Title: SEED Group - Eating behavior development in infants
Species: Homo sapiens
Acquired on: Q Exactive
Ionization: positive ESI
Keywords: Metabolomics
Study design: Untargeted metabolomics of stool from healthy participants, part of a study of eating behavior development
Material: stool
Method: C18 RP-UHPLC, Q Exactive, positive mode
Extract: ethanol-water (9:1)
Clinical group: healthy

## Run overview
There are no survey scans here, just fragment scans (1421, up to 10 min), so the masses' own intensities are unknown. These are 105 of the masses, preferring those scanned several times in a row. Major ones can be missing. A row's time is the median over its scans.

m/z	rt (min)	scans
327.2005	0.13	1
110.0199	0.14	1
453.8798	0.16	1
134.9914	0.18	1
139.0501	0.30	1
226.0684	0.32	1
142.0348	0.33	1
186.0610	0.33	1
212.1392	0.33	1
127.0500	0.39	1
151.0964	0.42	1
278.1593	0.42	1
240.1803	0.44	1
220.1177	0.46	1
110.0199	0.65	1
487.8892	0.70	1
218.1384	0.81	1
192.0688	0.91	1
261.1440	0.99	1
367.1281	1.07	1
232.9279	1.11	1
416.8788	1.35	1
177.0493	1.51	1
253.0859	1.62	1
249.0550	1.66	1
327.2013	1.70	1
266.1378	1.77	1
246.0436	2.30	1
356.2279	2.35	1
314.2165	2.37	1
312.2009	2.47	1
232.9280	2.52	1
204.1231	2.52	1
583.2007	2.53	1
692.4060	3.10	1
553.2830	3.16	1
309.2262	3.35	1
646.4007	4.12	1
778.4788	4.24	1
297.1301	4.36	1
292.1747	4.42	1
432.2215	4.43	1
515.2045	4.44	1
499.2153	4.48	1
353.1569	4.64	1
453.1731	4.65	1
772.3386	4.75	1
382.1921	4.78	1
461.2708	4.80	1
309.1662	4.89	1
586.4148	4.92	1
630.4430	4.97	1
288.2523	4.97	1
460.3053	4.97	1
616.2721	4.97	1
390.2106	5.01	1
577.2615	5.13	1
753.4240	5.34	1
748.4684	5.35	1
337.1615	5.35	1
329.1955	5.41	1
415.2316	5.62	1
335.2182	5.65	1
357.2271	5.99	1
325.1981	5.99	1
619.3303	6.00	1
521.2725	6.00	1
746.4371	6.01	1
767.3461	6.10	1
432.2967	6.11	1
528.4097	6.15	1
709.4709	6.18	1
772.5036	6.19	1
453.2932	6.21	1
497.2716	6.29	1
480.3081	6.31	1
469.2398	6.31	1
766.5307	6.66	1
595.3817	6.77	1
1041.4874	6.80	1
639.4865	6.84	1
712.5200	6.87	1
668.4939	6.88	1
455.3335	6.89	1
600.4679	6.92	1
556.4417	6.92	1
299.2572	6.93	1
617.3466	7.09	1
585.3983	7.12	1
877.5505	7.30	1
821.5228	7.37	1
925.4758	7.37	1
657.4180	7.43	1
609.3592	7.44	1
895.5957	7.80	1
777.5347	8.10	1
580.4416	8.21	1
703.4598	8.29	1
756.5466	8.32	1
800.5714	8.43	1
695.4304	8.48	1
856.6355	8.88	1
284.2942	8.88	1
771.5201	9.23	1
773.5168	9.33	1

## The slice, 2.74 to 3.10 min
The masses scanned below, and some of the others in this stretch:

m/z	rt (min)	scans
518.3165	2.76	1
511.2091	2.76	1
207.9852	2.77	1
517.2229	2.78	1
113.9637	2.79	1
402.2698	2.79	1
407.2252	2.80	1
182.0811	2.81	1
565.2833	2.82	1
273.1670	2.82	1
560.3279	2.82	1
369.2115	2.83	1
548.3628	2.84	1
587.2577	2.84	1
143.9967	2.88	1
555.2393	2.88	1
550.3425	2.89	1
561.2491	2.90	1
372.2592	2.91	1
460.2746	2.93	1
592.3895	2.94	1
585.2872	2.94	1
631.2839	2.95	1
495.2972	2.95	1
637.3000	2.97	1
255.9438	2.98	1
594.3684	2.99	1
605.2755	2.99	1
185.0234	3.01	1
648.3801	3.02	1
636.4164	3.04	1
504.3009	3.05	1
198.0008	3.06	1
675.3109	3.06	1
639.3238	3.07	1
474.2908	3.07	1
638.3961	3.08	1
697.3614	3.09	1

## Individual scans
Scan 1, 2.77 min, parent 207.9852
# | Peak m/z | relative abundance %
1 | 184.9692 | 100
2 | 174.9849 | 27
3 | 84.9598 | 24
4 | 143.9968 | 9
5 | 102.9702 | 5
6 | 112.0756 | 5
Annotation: Reads as inorganic or metal-containing ion. (p = 0.80)

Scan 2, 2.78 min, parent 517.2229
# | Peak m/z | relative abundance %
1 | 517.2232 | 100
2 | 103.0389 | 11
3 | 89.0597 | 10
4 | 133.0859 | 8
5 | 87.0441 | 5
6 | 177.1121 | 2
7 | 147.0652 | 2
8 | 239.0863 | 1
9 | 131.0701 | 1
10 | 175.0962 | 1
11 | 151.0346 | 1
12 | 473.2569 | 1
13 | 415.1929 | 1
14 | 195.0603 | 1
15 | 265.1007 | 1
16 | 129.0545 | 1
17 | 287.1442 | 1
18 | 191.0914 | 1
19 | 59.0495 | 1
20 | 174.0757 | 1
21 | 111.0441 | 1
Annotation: By mass alone: 147.0652 C6H11O4+, 131.0701 C6H11O3+, 129.0545 C6H9O3+, 103.0389 C4H7O3+, 89.0597 C4H9O2+, 87.0441 C4H7O2+. Often a marker: 89.0597 (polyethylene glycol unit); isomers are possible.

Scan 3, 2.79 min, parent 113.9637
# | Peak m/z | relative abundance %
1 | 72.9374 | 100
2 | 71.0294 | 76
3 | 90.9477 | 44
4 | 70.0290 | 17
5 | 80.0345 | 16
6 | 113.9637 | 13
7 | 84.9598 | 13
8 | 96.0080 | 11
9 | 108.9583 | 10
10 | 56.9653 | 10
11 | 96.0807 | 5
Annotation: Reads as iron adduct ion (FeC2H4NO+). This scan alone may not settle the call. (p = 0.95)

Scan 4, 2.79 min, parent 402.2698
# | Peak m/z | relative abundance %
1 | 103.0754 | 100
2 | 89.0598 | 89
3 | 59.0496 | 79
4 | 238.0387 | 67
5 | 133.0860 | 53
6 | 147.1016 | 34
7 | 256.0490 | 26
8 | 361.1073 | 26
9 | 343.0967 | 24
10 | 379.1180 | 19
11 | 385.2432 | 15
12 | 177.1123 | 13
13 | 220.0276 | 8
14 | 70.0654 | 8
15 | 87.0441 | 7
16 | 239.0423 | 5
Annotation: Tentatively COCCOCCOCCOCCOCCOCCOCCOCCO (C17H36O9, [M+NH4]+). (p = 0.66). Likely class: Organooxygen compounds.
Structure candidates for C17H36O9 [M+NH4]+, most likely first:
- COCCOCCOCCOCCOCCOCCOCCOCCO: 66%
- other: 34%
Assigned peaks:
- 385.2432 = C17H37O9+ loss of NH3
- 177.1123 = C8H17O4+
- 147.1016 = C7H15O3+
- 103.0754 = C5H11O2+
- 89.0598 = C4H9O2+
- 87.0441 = C4H7O2+
- 59.0496 = C3H7O+

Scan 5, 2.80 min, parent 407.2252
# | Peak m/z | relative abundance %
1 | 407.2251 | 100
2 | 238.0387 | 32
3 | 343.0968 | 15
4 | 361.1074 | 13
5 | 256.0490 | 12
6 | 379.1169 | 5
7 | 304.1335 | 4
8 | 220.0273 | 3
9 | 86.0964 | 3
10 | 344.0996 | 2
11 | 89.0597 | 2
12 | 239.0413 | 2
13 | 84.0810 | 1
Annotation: Appears at about the same time as scan 4, and the two masses fit one molecule, C17H36O9, as [M+NH4]+ there and [M+Na]+ here. That would make the ion C17H36NaO9+.

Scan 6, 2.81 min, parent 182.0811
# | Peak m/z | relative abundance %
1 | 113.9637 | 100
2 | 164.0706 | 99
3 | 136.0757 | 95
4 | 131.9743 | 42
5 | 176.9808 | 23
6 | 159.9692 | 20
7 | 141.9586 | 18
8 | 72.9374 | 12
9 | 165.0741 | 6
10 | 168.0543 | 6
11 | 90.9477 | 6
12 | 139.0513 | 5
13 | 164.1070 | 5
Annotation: Tentative composition C9H12NO3+. Some main peaks are unassigned, so the spectrum may be mixed.

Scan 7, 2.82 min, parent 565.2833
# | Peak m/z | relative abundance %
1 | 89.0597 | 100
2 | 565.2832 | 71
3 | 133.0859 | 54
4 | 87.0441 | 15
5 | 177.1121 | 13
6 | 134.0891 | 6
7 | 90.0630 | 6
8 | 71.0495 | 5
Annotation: C24H46NaO13+; most likely C24H46O13 as [M+Na]+. No structure assigned. Another ion of the same compound would help confirm this. (p = 0.76).
Assigned peaks:
- 565.2832 = precursor
- 177.1121 = C8H17O4+
- 89.0597 = C4H9O2+
- 87.0441 = C4H7O2+
- 71.0495 = C4H7O+

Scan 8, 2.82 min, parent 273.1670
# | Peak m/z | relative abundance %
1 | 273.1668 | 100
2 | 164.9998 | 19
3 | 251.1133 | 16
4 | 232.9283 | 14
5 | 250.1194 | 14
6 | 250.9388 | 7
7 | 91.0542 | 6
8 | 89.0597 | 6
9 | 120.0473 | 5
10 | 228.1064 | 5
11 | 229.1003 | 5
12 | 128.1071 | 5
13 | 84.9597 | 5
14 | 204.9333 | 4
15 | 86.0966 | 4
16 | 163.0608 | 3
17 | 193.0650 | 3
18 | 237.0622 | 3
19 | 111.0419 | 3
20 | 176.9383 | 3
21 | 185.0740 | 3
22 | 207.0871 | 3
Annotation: By mass alone: 128.1071 C7H14NO+, 91.0542 C7H7+, 89.0597 C4H9O2+, 86.0966 C5H12N+. Often a marker: 91.0542 (benzyl or tropylium), 89.0597 (polyethylene glycol unit), 86.0966 (leucine or isoleucine immonium); isomers are possible.

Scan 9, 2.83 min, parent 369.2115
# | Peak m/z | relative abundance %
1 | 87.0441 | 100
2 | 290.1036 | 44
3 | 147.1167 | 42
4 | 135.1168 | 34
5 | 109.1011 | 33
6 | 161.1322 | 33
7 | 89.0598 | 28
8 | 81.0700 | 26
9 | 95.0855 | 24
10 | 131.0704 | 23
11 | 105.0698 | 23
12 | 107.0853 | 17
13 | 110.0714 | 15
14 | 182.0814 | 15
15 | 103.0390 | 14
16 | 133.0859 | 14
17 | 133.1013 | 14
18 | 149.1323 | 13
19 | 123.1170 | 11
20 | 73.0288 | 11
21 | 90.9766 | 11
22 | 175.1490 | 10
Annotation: By mass alone: 161.1322 C12H17+, 149.1323 C11H17+, 147.1167 C11H15+, 135.1168 C10H15+, 131.0704 C6H11O3+, 123.1170 C9H15+, 110.0714 C5H8N3+, 109.1011 C8H13+, 107.0853 C8H11+, 105.0698 C8H9+, 103.0390 C4H7O3+, 95.0855 C7H11+, 89.0598 C4H9O2+, 87.0441 C4H7O2+, 81.0700 C6H9+, 73.0288 C3H5O2+. Often a marker: 110.0714 (histidine immonium), 89.0598 (polyethylene glycol unit); isomers are possible.

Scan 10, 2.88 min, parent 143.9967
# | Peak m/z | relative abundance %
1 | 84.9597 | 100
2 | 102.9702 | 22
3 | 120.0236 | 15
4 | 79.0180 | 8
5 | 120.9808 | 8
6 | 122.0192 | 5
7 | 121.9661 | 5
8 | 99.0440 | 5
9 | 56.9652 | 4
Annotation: Reads as inorganic or metal-containing ion. (p = 0.80)

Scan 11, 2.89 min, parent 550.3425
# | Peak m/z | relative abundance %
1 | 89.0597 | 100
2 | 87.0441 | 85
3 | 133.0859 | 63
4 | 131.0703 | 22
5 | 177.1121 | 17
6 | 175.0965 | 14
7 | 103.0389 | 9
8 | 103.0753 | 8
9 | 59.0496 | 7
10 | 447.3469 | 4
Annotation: C23H52NO13+; most likely C23H48O13 as [M+NH4]+. No structure assigned. (p = 0.88).
Assigned peaks:
- 177.1121 = C8H17O4+
- 175.0965 = C8H15O4+
- 131.0703 = C6H11O3+
- 103.0753 = C5H11O2+
- 103.0389 = C4H7O3+
- 89.0597 = C4H9O2+
- 87.0441 = C4H7O2+
- 59.0496 = C3H7O+

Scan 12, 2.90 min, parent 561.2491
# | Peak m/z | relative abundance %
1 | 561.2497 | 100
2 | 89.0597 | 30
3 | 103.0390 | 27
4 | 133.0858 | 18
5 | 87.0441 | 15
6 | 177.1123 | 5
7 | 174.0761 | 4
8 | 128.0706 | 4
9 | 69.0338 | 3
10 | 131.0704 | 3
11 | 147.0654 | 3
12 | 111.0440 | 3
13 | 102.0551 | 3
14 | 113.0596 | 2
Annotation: Ranked ion formulas (unconfirmed): C21H41N2O15+ 0.74. If C21H41N2O15+: fragment formulas: 177.1123 C8H17O4+, 174.0761 C7H12NO4+, 147.0654 C6H11O4+, 131.0704 C6H11O3+, 128.0706 C6H10NO2+, 113.0596 C6H9O2+, 111.0440 C6H7O2+, 103.0390 C4H7O3+, 102.0551 C4H8NO2+, 89.0597 C4H9O2+, 87.0441 C4H7O2+, 69.0338 C4H5O+.

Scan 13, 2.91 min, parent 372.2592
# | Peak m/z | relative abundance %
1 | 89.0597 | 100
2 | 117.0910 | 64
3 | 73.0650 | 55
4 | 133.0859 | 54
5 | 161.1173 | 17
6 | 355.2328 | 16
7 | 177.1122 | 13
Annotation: Likely CCOCCOCCOCCOCCOCCOCCOCCO (C16H34O8, [M+NH4]+). (p = 0.73). Likely class: Organooxygen compounds.
Structure candidates for C16H34O8 [M+NH4]+, most likely first:
- CCOCCOCCOCCOCCOCCOCCOCCO: 73%
- other: 27%
Assigned peaks:
- 355.2328 = C16H35O8+ loss of NH3
- 177.1122 = C8H17O4+
- 161.1173 = C8H17O3+ from *CCOCCOCCOCC
- 117.0910 = C6H13O2+ from *CCOCCOCC
- 89.0597 = C4H9O2+
- 73.0650 = C4H9O+ from *CCOCC

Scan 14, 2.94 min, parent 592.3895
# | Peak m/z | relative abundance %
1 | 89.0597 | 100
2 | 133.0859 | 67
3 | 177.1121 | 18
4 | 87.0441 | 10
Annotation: C26H58NO13+; most likely C26H54O13 as [M+NH4]+. No structure assigned. (p = 0.77). Likely class: Organooxygen compounds.
Structure candidates for C26H54O13 [M+NH4]+, most likely first:
- CCOCCOCCOCCOCCOCCOCCOCCOCCOCCOCCOCCOCCO: 43%
- OCCOCCOCCOCCOCCOCCCCOCCOCCOCCOCCOCCOCCO: 5%
- other: 52%
Assigned peaks:
- 177.1121 = C8H17O4+
- 89.0597 = C4H9O2+
- 87.0441 = C4H7O2+

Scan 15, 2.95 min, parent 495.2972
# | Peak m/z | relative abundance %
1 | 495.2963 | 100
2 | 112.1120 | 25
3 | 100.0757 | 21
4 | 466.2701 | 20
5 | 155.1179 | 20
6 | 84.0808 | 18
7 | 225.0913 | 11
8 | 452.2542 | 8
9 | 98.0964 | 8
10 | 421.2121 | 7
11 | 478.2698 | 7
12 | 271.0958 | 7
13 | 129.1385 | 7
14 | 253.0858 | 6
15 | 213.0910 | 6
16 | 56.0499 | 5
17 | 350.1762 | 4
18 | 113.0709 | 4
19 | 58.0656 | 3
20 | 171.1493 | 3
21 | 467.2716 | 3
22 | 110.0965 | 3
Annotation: C28H39N4O4+; most likely C28H38N4O4 as [M+H]+. No structure assigned. (p = 0.99). Likely class: Macrolactams.
Structure candidates for C28H38N4O4 [M+H]+, most likely first:
- O=C1CC2NCCCNCCCCN(CCCN1)C(=O)CCc1ccc(O)c(c1)Oc1ccc2cc1 (in silico): 18%
- other: 82%
Assigned peaks:
- 495.2963 = precursor
- 478.2698 = C28H36N3O4+ loss of NH3
- 466.2701 = C27H36N3O4+ loss of CH3N
- 452.2542 = C26H34N3O4+ loss of C2H5N
- 421.2121 = C25H29N2O4+ loss of C3H10N2
- 271.0958 = C16H15O4+
- 253.0858 = C16H13O3+
- 225.0913 = C15H13O2+
- 213.0910 = C14H13O2+
- 171.1493 = C9H19N2O+
- 155.1179 = C8H15N2O+
- 129.1385 = C7H17N2+
- 113.0709 = C5H9N2O+
- 112.1120 = C7H14N+
- 110.0965 = C7H12N+
- 100.0757 = C5H10NO+
- 98.0964 = C6H12N+
- 84.0808 = C5H10N+
- 58.0656 = C3H8N+
- 56.0499 = C3H6N+

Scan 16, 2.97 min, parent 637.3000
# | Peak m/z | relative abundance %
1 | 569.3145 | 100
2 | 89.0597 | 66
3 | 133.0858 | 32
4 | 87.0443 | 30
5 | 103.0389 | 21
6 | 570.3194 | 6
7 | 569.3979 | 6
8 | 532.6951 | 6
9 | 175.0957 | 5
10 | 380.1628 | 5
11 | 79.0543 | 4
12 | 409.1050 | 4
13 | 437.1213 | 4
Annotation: By mass alone: 103.0389 C4H7O3+, 89.0597 C4H9O2+, 87.0443 C4H7O2+. Often a marker: 89.0597 (polyethylene glycol unit); isomers are possible.

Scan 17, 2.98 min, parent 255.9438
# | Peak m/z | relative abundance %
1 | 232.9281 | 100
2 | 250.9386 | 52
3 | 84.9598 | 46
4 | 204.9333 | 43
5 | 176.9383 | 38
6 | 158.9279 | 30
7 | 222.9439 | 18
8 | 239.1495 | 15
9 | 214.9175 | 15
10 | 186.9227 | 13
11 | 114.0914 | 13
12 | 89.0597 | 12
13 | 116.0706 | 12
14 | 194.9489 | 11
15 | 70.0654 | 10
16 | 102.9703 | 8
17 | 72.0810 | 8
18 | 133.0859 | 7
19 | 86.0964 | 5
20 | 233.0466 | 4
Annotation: Reads as inorganic or metal-containing ion. (p = 0.80)

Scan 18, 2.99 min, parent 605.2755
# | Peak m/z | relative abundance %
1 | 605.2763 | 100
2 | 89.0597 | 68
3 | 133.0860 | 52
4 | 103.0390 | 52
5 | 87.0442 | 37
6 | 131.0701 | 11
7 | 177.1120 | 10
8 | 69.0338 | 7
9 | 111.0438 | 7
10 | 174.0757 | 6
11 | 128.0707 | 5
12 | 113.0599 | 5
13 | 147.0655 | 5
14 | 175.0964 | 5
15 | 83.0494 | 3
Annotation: Ranked ion formulas (unconfirmed): C23H45N2O16+ 0.32. By mass alone: 147.0655 C6H11O4+, 131.0701 C6H11O3+, 128.0707 C6H10NO2+, 113.0599 C6H9O2+, 111.0438 C6H7O2+, 103.0390 C4H7O3+, 89.0597 C4H9O2+, 87.0442 C4H7O2+, 83.0494 C5H7O+, 69.0338 C4H5O+. Often a marker: 89.0597 (polyethylene glycol unit); isomers are possible.

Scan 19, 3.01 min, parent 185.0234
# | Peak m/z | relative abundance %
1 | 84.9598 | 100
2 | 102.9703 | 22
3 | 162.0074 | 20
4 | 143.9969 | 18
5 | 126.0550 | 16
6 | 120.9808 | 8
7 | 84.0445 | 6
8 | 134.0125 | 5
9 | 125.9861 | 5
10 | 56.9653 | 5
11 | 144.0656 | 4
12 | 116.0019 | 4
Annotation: Reads as calcium adduct ion (CaC5H9N2O3+). (p = 0.93)

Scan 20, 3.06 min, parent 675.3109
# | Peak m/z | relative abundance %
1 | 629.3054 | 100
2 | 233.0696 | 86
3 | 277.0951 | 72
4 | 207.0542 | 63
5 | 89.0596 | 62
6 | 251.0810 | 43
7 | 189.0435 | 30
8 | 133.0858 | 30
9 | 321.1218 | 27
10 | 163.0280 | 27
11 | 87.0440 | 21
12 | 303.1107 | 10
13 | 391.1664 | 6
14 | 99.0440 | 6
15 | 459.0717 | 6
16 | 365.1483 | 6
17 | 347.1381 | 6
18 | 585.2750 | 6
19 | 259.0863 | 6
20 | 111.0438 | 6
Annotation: Precursor loses CH2O2 to 629.3054. By mass alone: 111.0438 C6H7O2+, 99.0440 C5H7O2+, 89.0596 C4H9O2+, 87.0440 C4H7O2+. Often a marker: 89.0596 (polyethylene glycol unit); isomers are possible.

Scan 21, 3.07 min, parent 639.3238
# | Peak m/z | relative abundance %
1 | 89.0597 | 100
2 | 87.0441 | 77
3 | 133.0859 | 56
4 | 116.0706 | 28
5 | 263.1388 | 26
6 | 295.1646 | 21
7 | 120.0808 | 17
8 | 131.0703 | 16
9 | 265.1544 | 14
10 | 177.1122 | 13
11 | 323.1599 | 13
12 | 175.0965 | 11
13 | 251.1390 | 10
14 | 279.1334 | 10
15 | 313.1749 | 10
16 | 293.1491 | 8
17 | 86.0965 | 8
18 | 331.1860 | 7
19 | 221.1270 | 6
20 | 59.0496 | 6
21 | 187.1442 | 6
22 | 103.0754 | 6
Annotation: By mass alone: 131.0703 C6H11O3+, 120.0808 C8H10N+, 116.0706 C5H10NO2+, 103.0754 C5H11O2+, 89.0597 C4H9O2+, 87.0441 C4H7O2+, 86.0965 C5H12N+, 59.0496 C3H7O+. Often a marker: 120.0808 (phenylalanine immonium), 89.0597 (polyethylene glycol unit); isomers are possible.

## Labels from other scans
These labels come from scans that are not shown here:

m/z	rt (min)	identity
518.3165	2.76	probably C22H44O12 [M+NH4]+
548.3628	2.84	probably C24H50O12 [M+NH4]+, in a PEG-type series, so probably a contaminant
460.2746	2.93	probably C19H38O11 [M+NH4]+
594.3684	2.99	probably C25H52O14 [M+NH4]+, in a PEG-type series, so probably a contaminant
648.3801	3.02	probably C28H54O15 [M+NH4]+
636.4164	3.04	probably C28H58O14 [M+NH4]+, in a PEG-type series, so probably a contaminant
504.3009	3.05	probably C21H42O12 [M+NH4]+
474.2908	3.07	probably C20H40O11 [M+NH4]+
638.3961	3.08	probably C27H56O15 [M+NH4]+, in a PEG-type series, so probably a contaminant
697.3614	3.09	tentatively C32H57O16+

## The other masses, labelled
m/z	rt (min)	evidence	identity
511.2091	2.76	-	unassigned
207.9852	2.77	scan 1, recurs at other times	probably an inorganic or metal-containing ion (perhaps background, or a peak's tail)
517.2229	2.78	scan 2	unassigned
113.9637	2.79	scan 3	probably an iron adduct ion
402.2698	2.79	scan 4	tentatively COCCOCCOCCOCCOCCOCCOCCOCCO, C17H36O9 [M+NH4]+, usually a lab contaminant
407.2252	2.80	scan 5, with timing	probably [M+Na]+ of the molecule that gives 402.2698 (tentatively COCCOCCOCCOCCOCCOCCOCCOCCO), usually a lab contaminant
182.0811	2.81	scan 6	tentatively C9H12NO3+ (the spectrum may be mixed)
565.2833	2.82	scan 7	probably C24H46O13 [M+Na]+
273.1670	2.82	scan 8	unassigned
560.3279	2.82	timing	probably [M+NH4]+ of the molecule that gives 565.2833 (C24H46O13)
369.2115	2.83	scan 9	unassigned
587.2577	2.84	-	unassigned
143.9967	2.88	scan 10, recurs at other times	probably an inorganic or metal-containing ion (perhaps background, or a peak's tail)
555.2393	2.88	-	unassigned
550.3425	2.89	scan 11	probably C23H48O13 [M+NH4]+, in a PEG-type series, so probably a contaminant
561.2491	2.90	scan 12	unassigned
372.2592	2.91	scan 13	likely CCOCCOCCOCCOCCOCCOCCOCCO, C16H34O8 [M+NH4]+, usually a lab contaminant
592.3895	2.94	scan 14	probably C26H54O13 [M+NH4]+, in a PEG-type series, so probably a contaminant
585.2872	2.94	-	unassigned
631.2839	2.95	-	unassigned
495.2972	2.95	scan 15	probably C28H38N4O4 [M+H]+
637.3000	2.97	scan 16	unassigned
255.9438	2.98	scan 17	probably an inorganic or metal-containing ion
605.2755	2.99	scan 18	unassigned
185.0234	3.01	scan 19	probably a calcium adduct ion
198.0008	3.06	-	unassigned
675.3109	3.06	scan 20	unassigned
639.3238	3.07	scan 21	unassigned

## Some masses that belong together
- At 2.79 min, 2 masses probably come from one molecule, tentatively COCCOCCOCCOCCOCCOCCOCCOCCO (C17H36O9), usually a lab contaminant: 402.2698 [M+NH4]+ and 407.2252 [M+Na]+.
- At 2.82 min, 2 masses probably come from one molecule, C24H46O13: 565.2833 [M+Na]+ and 560.3279 [M+NH4]+.